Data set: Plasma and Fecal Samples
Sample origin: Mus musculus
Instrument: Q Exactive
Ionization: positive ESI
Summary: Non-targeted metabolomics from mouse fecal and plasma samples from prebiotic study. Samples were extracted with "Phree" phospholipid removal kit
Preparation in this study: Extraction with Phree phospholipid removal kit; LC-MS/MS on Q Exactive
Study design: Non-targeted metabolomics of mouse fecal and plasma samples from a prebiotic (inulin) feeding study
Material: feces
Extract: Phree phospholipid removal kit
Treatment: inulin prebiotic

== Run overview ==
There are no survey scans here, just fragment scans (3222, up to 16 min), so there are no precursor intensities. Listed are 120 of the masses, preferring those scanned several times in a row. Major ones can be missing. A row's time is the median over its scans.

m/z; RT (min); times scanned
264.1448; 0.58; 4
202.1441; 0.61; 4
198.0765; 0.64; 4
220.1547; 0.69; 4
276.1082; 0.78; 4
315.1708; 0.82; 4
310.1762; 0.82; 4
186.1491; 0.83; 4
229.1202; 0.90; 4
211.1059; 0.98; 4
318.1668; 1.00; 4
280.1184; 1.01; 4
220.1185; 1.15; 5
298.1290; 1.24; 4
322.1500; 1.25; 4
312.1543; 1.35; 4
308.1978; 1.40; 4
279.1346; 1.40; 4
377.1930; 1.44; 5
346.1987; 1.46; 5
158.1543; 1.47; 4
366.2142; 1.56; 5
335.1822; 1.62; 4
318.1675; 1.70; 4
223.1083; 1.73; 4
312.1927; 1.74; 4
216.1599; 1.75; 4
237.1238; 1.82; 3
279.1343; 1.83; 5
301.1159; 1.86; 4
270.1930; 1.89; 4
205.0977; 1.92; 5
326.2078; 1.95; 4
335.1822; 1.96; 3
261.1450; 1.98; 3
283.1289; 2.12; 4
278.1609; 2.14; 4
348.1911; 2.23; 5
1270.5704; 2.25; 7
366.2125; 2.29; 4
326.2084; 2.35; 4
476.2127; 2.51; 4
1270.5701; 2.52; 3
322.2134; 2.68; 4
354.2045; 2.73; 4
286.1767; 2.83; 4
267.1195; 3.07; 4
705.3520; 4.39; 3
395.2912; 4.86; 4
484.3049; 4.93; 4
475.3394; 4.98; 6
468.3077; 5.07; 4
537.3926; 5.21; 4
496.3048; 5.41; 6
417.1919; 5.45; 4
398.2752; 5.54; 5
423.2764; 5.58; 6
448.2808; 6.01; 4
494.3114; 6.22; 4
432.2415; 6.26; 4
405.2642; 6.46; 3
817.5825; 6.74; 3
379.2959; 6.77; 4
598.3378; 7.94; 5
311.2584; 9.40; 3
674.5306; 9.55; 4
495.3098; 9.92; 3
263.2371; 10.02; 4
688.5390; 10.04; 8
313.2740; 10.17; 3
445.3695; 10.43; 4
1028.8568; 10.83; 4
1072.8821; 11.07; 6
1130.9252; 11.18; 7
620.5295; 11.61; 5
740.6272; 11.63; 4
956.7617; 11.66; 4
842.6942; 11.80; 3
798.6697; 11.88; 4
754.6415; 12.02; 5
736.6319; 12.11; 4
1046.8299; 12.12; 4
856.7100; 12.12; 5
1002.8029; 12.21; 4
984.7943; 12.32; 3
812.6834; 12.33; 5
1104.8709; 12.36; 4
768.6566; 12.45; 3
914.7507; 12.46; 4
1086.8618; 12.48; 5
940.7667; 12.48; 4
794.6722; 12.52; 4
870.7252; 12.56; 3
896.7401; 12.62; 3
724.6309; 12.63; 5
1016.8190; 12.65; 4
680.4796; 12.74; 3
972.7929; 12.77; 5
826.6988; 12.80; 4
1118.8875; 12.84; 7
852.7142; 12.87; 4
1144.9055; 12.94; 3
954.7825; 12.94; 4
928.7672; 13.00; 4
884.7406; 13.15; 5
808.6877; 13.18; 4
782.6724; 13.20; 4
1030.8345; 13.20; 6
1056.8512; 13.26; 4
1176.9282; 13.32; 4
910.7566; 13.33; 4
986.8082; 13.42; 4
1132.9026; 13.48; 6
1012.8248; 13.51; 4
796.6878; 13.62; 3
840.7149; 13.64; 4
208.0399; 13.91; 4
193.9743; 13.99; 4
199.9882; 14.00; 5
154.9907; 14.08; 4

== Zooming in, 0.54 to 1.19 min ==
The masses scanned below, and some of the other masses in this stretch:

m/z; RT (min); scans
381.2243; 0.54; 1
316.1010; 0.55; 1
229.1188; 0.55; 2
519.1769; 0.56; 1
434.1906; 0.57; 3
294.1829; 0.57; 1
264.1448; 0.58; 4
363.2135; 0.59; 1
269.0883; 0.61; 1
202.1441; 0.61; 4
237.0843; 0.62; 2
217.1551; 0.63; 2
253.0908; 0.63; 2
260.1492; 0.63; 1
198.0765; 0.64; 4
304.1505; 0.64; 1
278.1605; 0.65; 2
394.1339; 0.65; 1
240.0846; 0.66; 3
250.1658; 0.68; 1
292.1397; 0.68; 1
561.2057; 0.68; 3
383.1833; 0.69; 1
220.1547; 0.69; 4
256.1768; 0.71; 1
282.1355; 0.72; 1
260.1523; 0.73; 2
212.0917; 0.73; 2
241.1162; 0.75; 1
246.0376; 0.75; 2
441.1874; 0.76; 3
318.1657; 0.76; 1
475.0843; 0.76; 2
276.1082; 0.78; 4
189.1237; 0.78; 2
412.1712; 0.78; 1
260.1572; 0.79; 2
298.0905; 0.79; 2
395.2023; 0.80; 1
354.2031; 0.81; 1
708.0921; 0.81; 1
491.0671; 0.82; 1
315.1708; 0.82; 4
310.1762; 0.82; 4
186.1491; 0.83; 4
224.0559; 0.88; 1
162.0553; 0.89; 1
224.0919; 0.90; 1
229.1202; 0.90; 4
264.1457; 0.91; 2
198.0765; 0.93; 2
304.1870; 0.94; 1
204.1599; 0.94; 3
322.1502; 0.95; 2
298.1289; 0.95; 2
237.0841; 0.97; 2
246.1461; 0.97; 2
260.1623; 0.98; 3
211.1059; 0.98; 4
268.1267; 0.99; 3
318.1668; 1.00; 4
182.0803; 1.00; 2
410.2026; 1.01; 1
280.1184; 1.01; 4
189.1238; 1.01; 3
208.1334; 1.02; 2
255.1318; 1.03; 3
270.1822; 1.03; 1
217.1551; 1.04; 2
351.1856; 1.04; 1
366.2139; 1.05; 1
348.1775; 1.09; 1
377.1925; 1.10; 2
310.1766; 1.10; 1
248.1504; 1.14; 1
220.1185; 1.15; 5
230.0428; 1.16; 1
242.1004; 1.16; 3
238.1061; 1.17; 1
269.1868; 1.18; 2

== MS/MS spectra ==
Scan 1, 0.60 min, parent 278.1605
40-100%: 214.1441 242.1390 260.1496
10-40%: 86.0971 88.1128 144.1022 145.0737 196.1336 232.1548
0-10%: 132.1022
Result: Level 3: related to the [M+H]+ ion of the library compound, CC(C)CC(NC(C=O)C(O)C(O)C(O)CO)C(=O)O, with -O (-15.9949 Da). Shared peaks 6, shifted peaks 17. Likely C12H23NO6, observed as [M+H]+. The scaffold is a hypothesis.
Peak formulas, by exact mass:
m/z 86.0971 C5H12N+ (loss of C7H12O6)
m/z 132.1022 C6H14NO2+ (loss of C6H10O4)
m/z 196.1336 C11H18NO2+
m/z 214.1441 C11H20NO3+ (loss of CH2O2 + H2O)
m/z 232.1548 C11H22NO4+ (loss of CH2O2)
m/z 242.1390 C12H20NO4+ (loss of 2 H2O)
m/z 260.1496 C12H22NO5+ (loss of H2O)

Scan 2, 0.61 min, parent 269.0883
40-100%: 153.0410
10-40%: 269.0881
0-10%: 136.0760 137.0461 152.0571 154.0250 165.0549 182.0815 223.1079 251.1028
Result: C10H13N4O5+; most likely C10H12N4O5 as [M+H]+. No structure assigned. Confidence 0.88.
Peak formulas, by exact mass:
m/z 136.0760 C8H10NO+ (loss of C2H3N3O4)
m/z 137.0461 C5H5N4O+ (loss of C5H8O4)
m/z 153.0410 C5H5N4O2+ (loss of C5H8O3)
m/z 154.0250 C5H4N3O3+ (loss of C5H9NO2)
m/z 182.0815 C9H12NO3+ (loss of CHN3O2)
m/z 269.0881 C10H13N4O5+ (precursor)

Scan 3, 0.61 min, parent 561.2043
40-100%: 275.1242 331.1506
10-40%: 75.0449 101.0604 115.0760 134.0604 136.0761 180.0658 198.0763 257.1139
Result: Candidate ion formulas, none certain: C22H33N4O13+ 0.24. By mass alone: 136.0761 C8H10NO+, 115.0760 C6H11O2+, 101.0604 C5H9O2+, 75.0449 C3H7O2+.

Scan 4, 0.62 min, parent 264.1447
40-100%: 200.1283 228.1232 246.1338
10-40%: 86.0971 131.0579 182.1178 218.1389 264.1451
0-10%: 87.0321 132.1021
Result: Level 3: related to the [M+H]+ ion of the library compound, CC(C)CC(NC(C=O)C(O)C(O)C(O)CO)C(=O)O, with -CH2O (-30.0106 Da). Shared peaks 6, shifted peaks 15. That gives C11H21NO6 ([M+H]+). The link is tentative.
Peak formulas, by exact mass:
m/z 86.0971 C5H12N+ (loss of C6H10O6)
m/z 132.1021 C6H14NO2+ (loss of C5H8O4)
m/z 182.1178 C10H16NO2+
m/z 200.1283 C10H18NO3+ (loss of CH2O2 + H2O)
m/z 218.1389 C10H20NO4+ (loss of CH2O2)
m/z 228.1232 C11H18NO4+ (loss of 2 H2O)
m/z 246.1338 C11H20NO5+ (loss of H2O)
m/z 264.1451 C11H22NO6+ (precursor)

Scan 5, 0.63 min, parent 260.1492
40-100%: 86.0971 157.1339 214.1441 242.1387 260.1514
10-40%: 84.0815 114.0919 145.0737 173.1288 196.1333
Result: Comes out with scan 1, and together they fit one molecule, C12H23NO6, as [M+H]+ there and [M+H-H2O]+ here. So this ion is probably C12H22NO5+.
Peak formulas, by exact mass:
m/z 84.0815 C5H10N+ (loss of C7H12O5)
m/z 86.0971 C5H12N+ (loss of C7H10O5)
m/z 114.0919 C6H12NO+ (loss of C6H10O4)
m/z 196.1333 C11H18NO2+ (loss of CH2O2 + H2O)
m/z 214.1441 C11H20NO3+ (loss of CH2O2)
m/z 242.1387 C12H20NO4+ (loss of H2O)
m/z 260.1514 C12H22NO5+ (precursor)

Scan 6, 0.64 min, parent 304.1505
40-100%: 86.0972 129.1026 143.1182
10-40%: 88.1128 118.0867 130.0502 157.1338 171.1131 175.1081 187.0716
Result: C12H22N3O6+; most likely C12H21N3O6 as [M+H]+. No structure assigned. Confidence 0.94.
Peak formulas, by exact mass:
m/z 86.0972 C5H12N+
m/z 88.1128 C5H14N+
m/z 118.0867 C5H12NO2+ (loss of C7H10N2O4)
m/z 129.1026 C6H13N2O+ (loss of C6H9NO5)
m/z 130.0502 C5H8NO3+ (loss of C7H14N2O3)
m/z 143.1182 C7H15N2O+ (loss of C5H7NO5)
m/z 157.1338 C8H17N2O+ (loss of C4H5NO5)
m/z 171.1131 C8H15N2O2+ (loss of C4H7NO4)
m/z 175.1081 C7H15N2O3+ (loss of C5H7NO3)
m/z 187.0716 C7H11N2O4+ (loss of C5H11NO2)
Possible structures for C12H21N3O6 [M+H]+ (probability):
Gly-Ile-Asp, CCC(C)C(NC(=O)CN)C(=O)NC(CC(=O)O)C(=O)O, p=0.10
Gly-Leu-Asp, CC(C)CC(NC(=O)CN)C(=O)NC(CC(=O)O)C(=O)O, p=0.06
not listed, p=0.84

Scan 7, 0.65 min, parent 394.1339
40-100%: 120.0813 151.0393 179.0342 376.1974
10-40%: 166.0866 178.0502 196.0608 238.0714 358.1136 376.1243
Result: The ion is C15H24NO11+. Confidence 1.00.
Peak formulas, by exact mass:
m/z 120.0813 C8H10N+
m/z 151.0393 C8H7O3+
m/z 166.0866 C9H12NO2+
m/z 178.0502 C9H8NO3+
m/z 179.0342 C9H7O4+
m/z 196.0608 C9H10NO4+ (loss of C6H14O7)
m/z 358.1136 C15H20NO9+ (loss of 2 H2O)
m/z 376.1243 C15H22NO10+ (loss of H2O)

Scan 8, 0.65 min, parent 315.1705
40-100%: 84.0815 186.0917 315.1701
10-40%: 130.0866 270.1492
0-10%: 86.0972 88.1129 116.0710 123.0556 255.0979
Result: The ion is C18H23N2O3+. Confidence 0.98.
Peak formulas, by exact mass:
m/z 84.0815 C5H10N+
m/z 86.0972 C5H12N+
m/z 116.0710 C5H10NO2+ (loss of C13H13NO)
m/z 123.0556 C6H7N2O+ (loss of C12H16O2)
m/z 130.0866 C6H12NO2+ (loss of C12H11NO)
m/z 186.0917 C12H12NO+ (loss of C6H11NO2)
m/z 270.1492 C17H20NO2+ (loss of CH3NO)
m/z 315.1701 C18H23N2O3+ (precursor)

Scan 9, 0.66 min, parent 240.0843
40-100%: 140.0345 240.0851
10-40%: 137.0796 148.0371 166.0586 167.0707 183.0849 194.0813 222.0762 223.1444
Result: Best ion formula, uncertain: C9H15NNaO5+. This ion alone may not settle the call.

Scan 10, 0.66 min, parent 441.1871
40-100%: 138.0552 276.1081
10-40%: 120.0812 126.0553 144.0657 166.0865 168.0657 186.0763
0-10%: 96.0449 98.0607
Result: C20H29N2O9+; most likely C20H28N2O9 as [M+H]+. No structure assigned. Confidence 1.00.
Peak formulas, by exact mass:
m/z 98.0607 C5H8NO+
m/z 120.0812 C8H10N+
m/z 126.0553 C6H8NO2+
m/z 138.0552 C7H8NO2+
m/z 144.0657 C6H10NO3+
m/z 166.0865 C9H12NO2+
m/z 168.0657 C8H10NO3+
m/z 186.0763 C8H12NO4+
m/z 276.1081 C11H18NO7+ (loss of C9H11NO2)

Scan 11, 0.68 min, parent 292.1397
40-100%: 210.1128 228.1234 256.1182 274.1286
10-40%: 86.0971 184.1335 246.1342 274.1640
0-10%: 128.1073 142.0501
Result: C12H22NO7+; most likely C12H21NO7 as [M+H]+. No structure assigned. Confidence 0.97. Likely class: Carboxylic acids and derivatives.
Peak formulas, by exact mass:
m/z 86.0971 C5H12N+
m/z 128.1073 C7H14NO+ (loss of C5H8O6)
m/z 142.0501 C6H8NO3+ (loss of C6H14O4)
m/z 184.1335 C10H18NO2+ (loss of C2H4O5)
m/z 210.1128 C11H16NO3+
m/z 228.1234 C11H18NO4+ (loss of CH2O2 + H2O)
m/z 246.1342 C11H20NO5+ (loss of CH2O2)
m/z 256.1182 C12H18NO5+ (loss of 2 H2O)
m/z 274.1286 C12H20NO6+ (loss of H2O)

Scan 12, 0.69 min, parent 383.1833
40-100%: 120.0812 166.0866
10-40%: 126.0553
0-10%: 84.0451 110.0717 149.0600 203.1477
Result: C18H27N2O7+; most likely C18H26N2O7 as [M+H]+. No structure assigned. Confidence 0.71. Likely class: Carboxylic acids and derivatives.
Peak formulas, by exact mass:
m/z 84.0451 C4H6NO+
m/z 120.0812 C8H10N+
m/z 126.0553 C6H8NO2+
m/z 166.0866 C9H12NO2+

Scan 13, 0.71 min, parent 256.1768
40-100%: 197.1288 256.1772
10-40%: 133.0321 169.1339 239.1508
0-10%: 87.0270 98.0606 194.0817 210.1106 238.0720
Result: C11H22N5O2+; most likely C11H21N5O2 as [M+H]+. No structure assigned. Confidence 0.94.
Peak formulas, by exact mass:
m/z 98.0606 C5H8NO+ (loss of C6H14N4O)
m/z 169.1339 C9H17N2O+ (loss of C2H5N3O)
m/z 197.1288 C10H17N2O2+ (loss of CH5N3)
m/z 239.1508 C11H19N4O2+ (loss of NH3)
m/z 256.1772 C11H22N5O2+ (precursor)
Possible structures for C11H21N5O2 [M+H]+ (probability):
CC(C)C1NC(=O)C(CCCNC(=N)N)NC1=O (in silico), p=0.15
CC1CC(C(N)=O)NC(=O)C1CCCN=C(N)N, p=0.03
CC1CC(NC(=O)CCCCN=C(N)N)C(=O)N1, p=0.03
not listed, p=0.79

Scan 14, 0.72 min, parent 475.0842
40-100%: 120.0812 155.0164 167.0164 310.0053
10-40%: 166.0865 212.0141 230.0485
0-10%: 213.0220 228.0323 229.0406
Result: Candidate ion formulas, none certain: C18H23N2O9S2+ 0.37. By mass alone: 120.0812 C8H10N+.

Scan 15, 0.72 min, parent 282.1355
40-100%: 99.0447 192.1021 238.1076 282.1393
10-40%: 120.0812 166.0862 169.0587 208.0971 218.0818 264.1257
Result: Mass differences fit H2O to 264.1257. By mass alone: 120.0812 C8H10N+, 99.0447 C5H7O2+.

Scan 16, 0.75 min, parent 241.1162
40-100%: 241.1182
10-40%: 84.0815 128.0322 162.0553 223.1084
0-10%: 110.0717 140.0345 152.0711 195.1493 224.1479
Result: Candidate ion formulas, none certain: C9H18N2NaO4+ 0.09. By mass alone: 84.0815 C5H10N+.

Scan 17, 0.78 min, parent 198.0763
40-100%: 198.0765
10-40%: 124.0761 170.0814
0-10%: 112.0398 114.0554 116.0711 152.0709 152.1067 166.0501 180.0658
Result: The ion is C9H12NO4+. Confidence 1.00.
Peak formulas, by exact mass:
m/z 112.0398 C5H6NO2+ (loss of C4H6O2)
m/z 114.0554 C5H8NO2+ (loss of C4H4O2)
m/z 116.0711 C5H10NO2+ (loss of C4H2O2)
m/z 124.0761 C7H10NO+ (loss of C2H2O3)
m/z 152.0709 C8H10NO2+ (loss of CH2O2)
m/z 166.0501 C8H8NO3+ (loss of CH4O)
m/z 170.0814 C8H12NO3+ (loss of CO)
m/z 180.0658 C9H10NO3+ (loss of H2O)
m/z 198.0765 C9H12NO4+ (precursor)

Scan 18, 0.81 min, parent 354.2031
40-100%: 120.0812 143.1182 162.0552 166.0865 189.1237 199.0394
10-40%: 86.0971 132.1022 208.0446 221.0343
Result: Candidate ion formulas, none certain: C17H28N3O5+ 0.43. By mass alone: 143.1182 C7H15N2O+, 132.1022 C6H14NO2+, 120.0812 C8H10N+, 86.0971 C5H12N+.

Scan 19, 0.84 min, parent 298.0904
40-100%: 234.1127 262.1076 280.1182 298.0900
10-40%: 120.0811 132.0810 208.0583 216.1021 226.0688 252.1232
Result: The ion is C11H17NNaO7+. A better scan would help confirm this. Some main peaks are unassigned, so the spectrum may be mixed.

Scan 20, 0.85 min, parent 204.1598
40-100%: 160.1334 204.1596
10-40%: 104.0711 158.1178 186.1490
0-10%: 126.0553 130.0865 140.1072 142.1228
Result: The ion is C10H22NO3+. Confidence 1.00. Likely class: Carboxylic acids and derivatives.
Peak formulas, by exact mass:
m/z 104.0711 C4H10NO2+ (loss of C6H12O)
m/z 140.1072 C8H14NO+
m/z 142.1228 C8H16NO+ (loss of C2H6O2)
m/z 158.1178 C8H16NO2+ (loss of C2H6O)
m/z 160.1334 C8H18NO2+ (loss of C2H4O)
m/z 186.1490 C10H20NO2+ (loss of H2O)
m/z 204.1596 C10H22NO3+ (precursor)

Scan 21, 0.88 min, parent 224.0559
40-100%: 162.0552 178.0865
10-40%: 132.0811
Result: C10H10NO5+; most likely C10H9NO5 as [M+H]+. No structure assigned. Confidence 0.92.
Peak formulas, by exact mass:
m/z 162.0552 C9H8NO2+ (loss of CH2O3)
Possible structures for C10H9NO5 [M+H]+ (probability):
2,3-dihydro-3,5-dihydroxy-2-oxo-3-indoleacetic acid, O=C(O)CC1(O)C(=O)Nc2ccc(O)cc21, p=0.40
CC1(OC(=O)O)CC2=CC(=O)C(=O)C=C2N1, p=0.05
4,6-dihydroxy-2-oxo-1,3-dihydroquinoline-4-carboxylic acid, O=C1CC(O)(C(=O)O)c2cc(O)ccc2N1, p=0.04
not listed, p=0.51

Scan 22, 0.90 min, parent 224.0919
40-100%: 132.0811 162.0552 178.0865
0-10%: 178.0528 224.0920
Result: The ion is C11H14NO4+. Confidence 1.00. Likely class: Carboxylic acids and derivatives.
Peak formulas, by exact mass:
m/z 132.0811 C9H10N+ (loss of C2H4O4)
m/z 162.0552 C9H8NO2+ (loss of C2H6O2)
m/z 178.0865 C10H12NO2+ (loss of CH2O2)
m/z 224.0920 C11H14NO4+ (precursor)

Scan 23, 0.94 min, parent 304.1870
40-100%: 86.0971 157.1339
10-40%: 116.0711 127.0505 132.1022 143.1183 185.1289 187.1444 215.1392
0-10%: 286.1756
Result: C13H26N3O5+; most likely C13H25N3O5 as [M+H]+. No structure assigned. Confidence 0.95. Likely class: Polypeptides.
Peak formulas, by exact mass:
m/z 86.0971 C5H12N+
m/z 116.0711 C5H10NO2+ (loss of C8H16N2O3)
m/z 127.0505 C5H7N2O2+ (loss of C8H19NO3)
m/z 132.1022 C6H14NO2+ (loss of C7H12N2O3)
m/z 143.1183 C7H15N2O+ (loss of C6H11NO4)
m/z 157.1339 C8H17N2O+ (loss of C5H9NO4)
m/z 185.1289 C9H17N2O2+ (loss of C4H9NO3)
m/z 187.1444 C9H19N2O2+ (loss of C4H7NO3)
m/z 215.1392 C10H19N2O3+ (loss of C3H7NO2)
m/z 286.1756 C13H24N3O4+ (loss of H2O)
Possible structures for C13H25N3O5 [M+H]+ (probability):
Leu-Ala-Thr, CC(C)CC(N)C(=O)NC(C)C(=O)NC(C(=O)O)C(C)O, p=0.11
not listed, p=0.89

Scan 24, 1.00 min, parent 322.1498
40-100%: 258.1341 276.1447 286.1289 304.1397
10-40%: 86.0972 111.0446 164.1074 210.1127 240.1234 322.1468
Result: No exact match. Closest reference: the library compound, CC(C)(C)C(N)C(=O)OCC(=O)C(O)C(O)C(O)CO ([M+H]+ 294.1547), shifted by +27.9949 (+CO). (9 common, 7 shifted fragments) Formula C13H23NO8, [M+H]+. The formula is firmer than the structure.
Peak formulas, by exact mass:
m/z 86.0972 C5H12N+
m/z 164.1074 C10H14NO+
m/z 210.1127 C11H16NO3+
m/z 240.1234 C12H18NO4+
m/z 258.1341 C12H20NO5+ (loss of CH2O2 + H2O)
m/z 276.1447 C12H22NO6+ (loss of CH2O2)
m/z 286.1289 C13H20NO6+ (loss of 2 H2O)
m/z 304.1397 C13H22NO7+ (loss of H2O)
m/z 322.1468 C13H24NO8+ (precursor)

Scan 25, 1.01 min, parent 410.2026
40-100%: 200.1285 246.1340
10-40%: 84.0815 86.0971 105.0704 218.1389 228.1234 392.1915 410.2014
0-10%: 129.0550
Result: The ion is C17H32NO10+. Confidence 0.99.
Peak formulas, by exact mass:
m/z 84.0815 C5H10N+
m/z 86.0971 C5H12N+
m/z 105.0704 C8H9+
m/z 129.0550 C6H9O3+
m/z 200.1285 C10H18NO3+
m/z 218.1389 C10H20NO4+ (loss of C7H12O6)
m/z 228.1234 C11H18NO4+ (loss of C6H14O6)
m/z 246.1340 C11H20NO5+ (loss of C6H12O5)
m/z 392.1915 C17H30NO9+ (loss of H2O)
m/z 410.2014 C17H32NO10+ (precursor)

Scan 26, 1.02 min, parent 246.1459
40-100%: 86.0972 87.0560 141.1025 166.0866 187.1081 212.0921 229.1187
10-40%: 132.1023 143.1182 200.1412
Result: [M+H]+ of C10H19N3O4; a weak lead is Asn-Leu, CC(C)CC(NC(=O)C(N)CC(N)=O)C(=O)O or something close to it. Confidence 0.52. Likely class: Carboxylic acids and derivatives.
Peak formulas, by exact mass:
m/z 86.0972 C5H12N+ (loss of C5H8N2O4)
m/z 87.0560 C3H7N2O+ (loss of C7H13NO3)
m/z 132.1023 C6H14NO2+ (loss of C4H6N2O2)
m/z 141.1025 C7H13N2O+ (loss of C3H7NO3)
m/z 143.1182 C7H15N2O+ (loss of C3H5NO3)
m/z 166.0866 C9H12NO2+
m/z 187.1081 C8H15N2O3+ (loss of C2H5NO)
m/z 229.1187 C10H17N2O4+ (loss of NH3)
Possible structures for C10H19N3O4 [M+H]+ (probability):
Asn-Leu, CC(C)CC(NC(=O)C(N)CC(N)=O)C(=O)O, p=0.40
Asparaginyl-Isoleucine, CCC(C)C(NC(=O)C(N)CC(N)=O)C(=O)O, p=0.05
not listed, p=0.55

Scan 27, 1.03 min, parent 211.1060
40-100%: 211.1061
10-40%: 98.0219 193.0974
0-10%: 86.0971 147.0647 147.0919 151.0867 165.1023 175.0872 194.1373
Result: Best ion formula, uncertain: C8H16N2NaO3+.

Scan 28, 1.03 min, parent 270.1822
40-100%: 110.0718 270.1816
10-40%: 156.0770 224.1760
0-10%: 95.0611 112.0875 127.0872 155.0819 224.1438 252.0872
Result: Level 3: related to the [M+H]+ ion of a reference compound, CCCCCC(CC)NC(Cc1cnc[nH]1)C(=O)O, with +O -CH2 (+1.9793 Da). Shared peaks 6, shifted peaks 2. So [M+H]+ of C13H23N3O3. The link is tentative.
Peak formulas, by exact mass:
m/z 95.0611 C5H7N2+ (loss of C8H17NO3)
m/z 110.0718 C5H8N3+ (loss of C8H16O3)
m/z 112.0875 C5H10N3+ (loss of C8H14O3)
m/z 156.0770 C6H10N3O2+ (loss of C7H14O)
m/z 224.1760 C12H22N3O+ (loss of CH2O2)
m/z 270.1816 C13H24N3O3+ (precursor)

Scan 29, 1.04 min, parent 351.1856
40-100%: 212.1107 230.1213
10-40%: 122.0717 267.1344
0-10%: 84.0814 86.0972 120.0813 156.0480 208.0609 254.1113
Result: Candidate ion formulas, none certain: C17H27N4O2S+ 0.09.

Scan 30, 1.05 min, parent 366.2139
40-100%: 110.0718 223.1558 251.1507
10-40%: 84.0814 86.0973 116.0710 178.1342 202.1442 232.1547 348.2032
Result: Mass differences fit H2O to 348.2032. By mass alone: 116.0710 C5H10NO2+, 86.0973 C5H12N+, 84.0814 C5H10N+.

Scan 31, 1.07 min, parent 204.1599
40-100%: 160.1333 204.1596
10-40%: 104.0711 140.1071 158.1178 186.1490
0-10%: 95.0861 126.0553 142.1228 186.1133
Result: [M+H]+ of C10H21NO3; best candidate, uncertain: CCCCCCNC(C(=O)O)C(C)O. Confidence 0.61. Likely class: Carboxylic acids and derivatives.
Peak formulas, by exact mass:
m/z 95.0861 C7H11+
m/z 104.0711 C4H10NO2+ (loss of C6H12O)
m/z 140.1071 C8H14NO+
m/z 142.1228 C8H16NO+ (loss of C2H6O2)
m/z 158.1178 C8H16NO2+ (loss of C2H6O)
m/z 160.1333 C8H18NO2+ (loss of C2H4O)
m/z 186.1490 C10H20NO2+ (loss of H2O)
m/z 204.1596 C10H22NO3+ (precursor)
Possible structures for C10H21NO3 [M+H]+ (probability):
CCCCCCNC(C(=O)O)C(C)O, p=0.61
2-(3-hydroxybutan-2-ylamino)-4-methylpentanoic acid, CC(C)CC(NC(C)C(C)O)C(=O)O, p=0.07
not listed, p=0.32

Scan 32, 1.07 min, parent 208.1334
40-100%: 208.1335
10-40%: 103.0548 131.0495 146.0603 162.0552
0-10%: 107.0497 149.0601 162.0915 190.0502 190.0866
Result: The ion is C12H18NO2+. Confidence 0.98.
Peak formulas, by exact mass:
m/z 103.0548 C8H7+ (loss of C4H11NO2)
m/z 107.0497 C7H7O+ (loss of C5H11NO)
m/z 131.0495 C9H7O+
m/z 146.0603 C9H8NO+
m/z 149.0601 C9H9O2+ (loss of C3H9N)
m/z 162.0915 C10H12NO+ (loss of C2H6O)
m/z 208.1335 C12H18NO2+ (precursor)

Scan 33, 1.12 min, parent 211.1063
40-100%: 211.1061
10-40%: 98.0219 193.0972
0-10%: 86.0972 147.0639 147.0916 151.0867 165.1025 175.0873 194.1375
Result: Best ion formula, uncertain: C8H16N2NaO3+.

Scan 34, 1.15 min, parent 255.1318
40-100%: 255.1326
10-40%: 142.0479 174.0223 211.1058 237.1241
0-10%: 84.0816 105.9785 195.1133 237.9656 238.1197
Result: C10H20N2NaO4+; most likely C10H20N2O4 as [M+Na]+. No structure assigned. Confidence 0.92. Likely class: Carboxylic acids and derivatives. A better scan would help confirm this.
Peak formulas, by exact mass:
m/z 84.0816 C5H10N+ (loss of C5H10NNaO4)
m/z 142.0479 C4H9NNaO3+ (loss of C6H11NO)
m/z 195.1133 C10H15N2O2+
m/z 211.1058 C8H16N2NaO3+ (loss of C2H4O)
m/z 255.1326 C10H20N2NaO4+ (precursor)

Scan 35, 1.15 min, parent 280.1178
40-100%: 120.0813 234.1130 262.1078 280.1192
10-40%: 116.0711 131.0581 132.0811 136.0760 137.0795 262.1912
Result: The ion is C14H18NO5+. Confidence 0.99. Likely class: Carboxylic acids and derivatives.
Peak formulas, by exact mass:
m/z 116.0711 C5H10NO2+ (loss of C9H8O3)
m/z 120.0813 C8H10N+ (loss of C6H8O5)
m/z 132.0811 C9H10N+ (loss of C5H8O5)
m/z 136.0760 C8H10NO+ (loss of C6H8O4)
m/z 234.1130 C13H16NO3+ (loss of CH2O2)
m/z 262.1078 C14H16NO4+ (loss of H2O)
m/z 280.1192 C14H18NO5+ (precursor)

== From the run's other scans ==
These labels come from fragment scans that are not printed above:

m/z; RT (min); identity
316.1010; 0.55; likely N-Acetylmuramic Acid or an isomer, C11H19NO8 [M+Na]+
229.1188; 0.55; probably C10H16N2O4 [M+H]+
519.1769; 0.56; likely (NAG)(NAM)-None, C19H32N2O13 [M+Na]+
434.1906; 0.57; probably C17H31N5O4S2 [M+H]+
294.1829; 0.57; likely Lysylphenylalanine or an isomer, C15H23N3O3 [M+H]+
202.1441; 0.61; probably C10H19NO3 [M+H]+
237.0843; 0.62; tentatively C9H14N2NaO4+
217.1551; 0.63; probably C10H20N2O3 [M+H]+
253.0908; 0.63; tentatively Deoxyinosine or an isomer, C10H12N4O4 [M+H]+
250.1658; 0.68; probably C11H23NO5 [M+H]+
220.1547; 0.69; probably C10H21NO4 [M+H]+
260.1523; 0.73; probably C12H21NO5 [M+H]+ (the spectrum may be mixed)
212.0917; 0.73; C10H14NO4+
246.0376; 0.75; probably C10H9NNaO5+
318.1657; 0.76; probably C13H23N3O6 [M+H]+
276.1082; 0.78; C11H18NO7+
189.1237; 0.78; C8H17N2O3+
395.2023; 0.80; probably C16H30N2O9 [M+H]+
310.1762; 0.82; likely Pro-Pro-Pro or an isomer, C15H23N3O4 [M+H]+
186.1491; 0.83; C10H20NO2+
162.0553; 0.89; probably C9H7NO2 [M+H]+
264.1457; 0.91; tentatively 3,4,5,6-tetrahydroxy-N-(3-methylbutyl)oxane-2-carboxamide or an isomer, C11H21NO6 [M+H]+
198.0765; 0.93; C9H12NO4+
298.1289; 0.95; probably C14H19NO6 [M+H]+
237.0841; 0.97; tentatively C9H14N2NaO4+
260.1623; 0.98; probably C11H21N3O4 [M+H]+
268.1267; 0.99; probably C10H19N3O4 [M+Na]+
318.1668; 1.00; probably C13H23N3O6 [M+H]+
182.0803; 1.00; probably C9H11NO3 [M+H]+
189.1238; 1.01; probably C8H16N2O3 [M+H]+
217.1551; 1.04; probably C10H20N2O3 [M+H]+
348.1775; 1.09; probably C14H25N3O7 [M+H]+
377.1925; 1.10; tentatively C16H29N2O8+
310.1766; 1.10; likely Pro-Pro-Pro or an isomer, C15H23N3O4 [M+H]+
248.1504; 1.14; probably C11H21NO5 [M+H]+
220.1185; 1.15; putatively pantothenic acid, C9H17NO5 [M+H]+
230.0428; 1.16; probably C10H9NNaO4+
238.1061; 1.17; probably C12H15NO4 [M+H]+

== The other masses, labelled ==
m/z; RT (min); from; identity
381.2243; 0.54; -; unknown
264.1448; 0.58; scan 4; probably C11H21NO6 [M+H]+
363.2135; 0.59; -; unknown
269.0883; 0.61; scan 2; probably C10H12N4O5 [M+H]+
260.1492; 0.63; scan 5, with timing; probably [M+H-H2O]+ of the molecule that gives 278.1605 (C12H23NO6)
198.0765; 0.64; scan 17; C9H12NO4+
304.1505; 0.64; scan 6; probably C12H21N3O6 [M+H]+
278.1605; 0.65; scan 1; probably C12H23NO6 [M+H]+
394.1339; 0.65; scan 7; C15H24NO11+
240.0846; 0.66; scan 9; tentatively C9H15NNaO5+
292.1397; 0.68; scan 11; probably C12H21NO7 [M+H]+
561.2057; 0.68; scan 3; unknown
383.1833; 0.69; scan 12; probably C18H26N2O7 [M+H]+
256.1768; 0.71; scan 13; probably C11H21N5O2 [M+H]+
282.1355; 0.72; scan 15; unknown
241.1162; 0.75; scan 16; unknown
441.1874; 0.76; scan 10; probably C20H28N2O9 [M+H]+
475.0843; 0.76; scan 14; unknown
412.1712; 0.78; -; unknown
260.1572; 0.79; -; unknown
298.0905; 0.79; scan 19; probably C11H17NNaO7+ (the spectrum may be mixed)
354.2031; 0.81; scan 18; unknown
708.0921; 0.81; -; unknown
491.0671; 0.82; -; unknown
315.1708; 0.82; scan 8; C18H23N2O3+
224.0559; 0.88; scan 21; probably C10H9NO5 [M+H]+
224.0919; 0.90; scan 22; C11H14NO4+
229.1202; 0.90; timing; probably [M+H-NH3]+ of the molecule that gives 246.1461 (tentatively Asn-Leu or an isomer)
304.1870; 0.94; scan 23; probably C13H25N3O5 [M+H]+
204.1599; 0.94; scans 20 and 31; tentatively CCCCCCNC(C(=O)O)C(C)O, C10H21NO3 [M+H]+
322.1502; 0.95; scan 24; probably C13H23NO8 [M+H]+
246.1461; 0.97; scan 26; tentatively Asn-Leu or an isomer, C10H19N3O4 [M+H]+
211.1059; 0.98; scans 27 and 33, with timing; probably [M+Na]+ of the molecule that gives 189.1238 (C8H16N2O3)
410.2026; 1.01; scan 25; C17H32NO10+
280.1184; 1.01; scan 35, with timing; probably [M+H-H2O]+ of the molecule that gives 298.1289 (C14H19NO6)
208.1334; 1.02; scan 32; C12H18NO2+
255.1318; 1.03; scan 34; probably C10H20N2O4 [M+Na]+
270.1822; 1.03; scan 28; probably C13H23N3O3 [M+H]+
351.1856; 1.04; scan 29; unknown
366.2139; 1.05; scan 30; unknown
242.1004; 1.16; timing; probably [M+Na]+ of the molecule that gives 220.1185 (putatively pantothenic acid)
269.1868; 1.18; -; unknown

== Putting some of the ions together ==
- At 0.65 min, 2 masses probably come from one molecule, C12H23NO6: 278.1605 [M+H]+ and 260.1492 [M+H-H2O]+.
- At 0.95 min, 2 masses probably come from one molecule, C14H19NO6: 298.1289 [M+H]+ and 280.1184 [M+H-H2O]+.
- At 0.97 min, 2 masses probably come from one molecule, tentatively Asn-Leu or an isomer (C10H19N3O4): 246.1461 [M+H]+ and 229.1202 [M+H-NH3]+.
- At 1.01 min, 2 masses probably come from one molecule, C8H16N2O3: 189.1238 [M+H]+ and 211.1059 [M+Na]+.
- At 1.15 min, 2 masses probably come from one molecule, putatively pantothenic acid (C9H17NO5): 220.1185 [M+H]+ and 242.1004 [M+Na]+.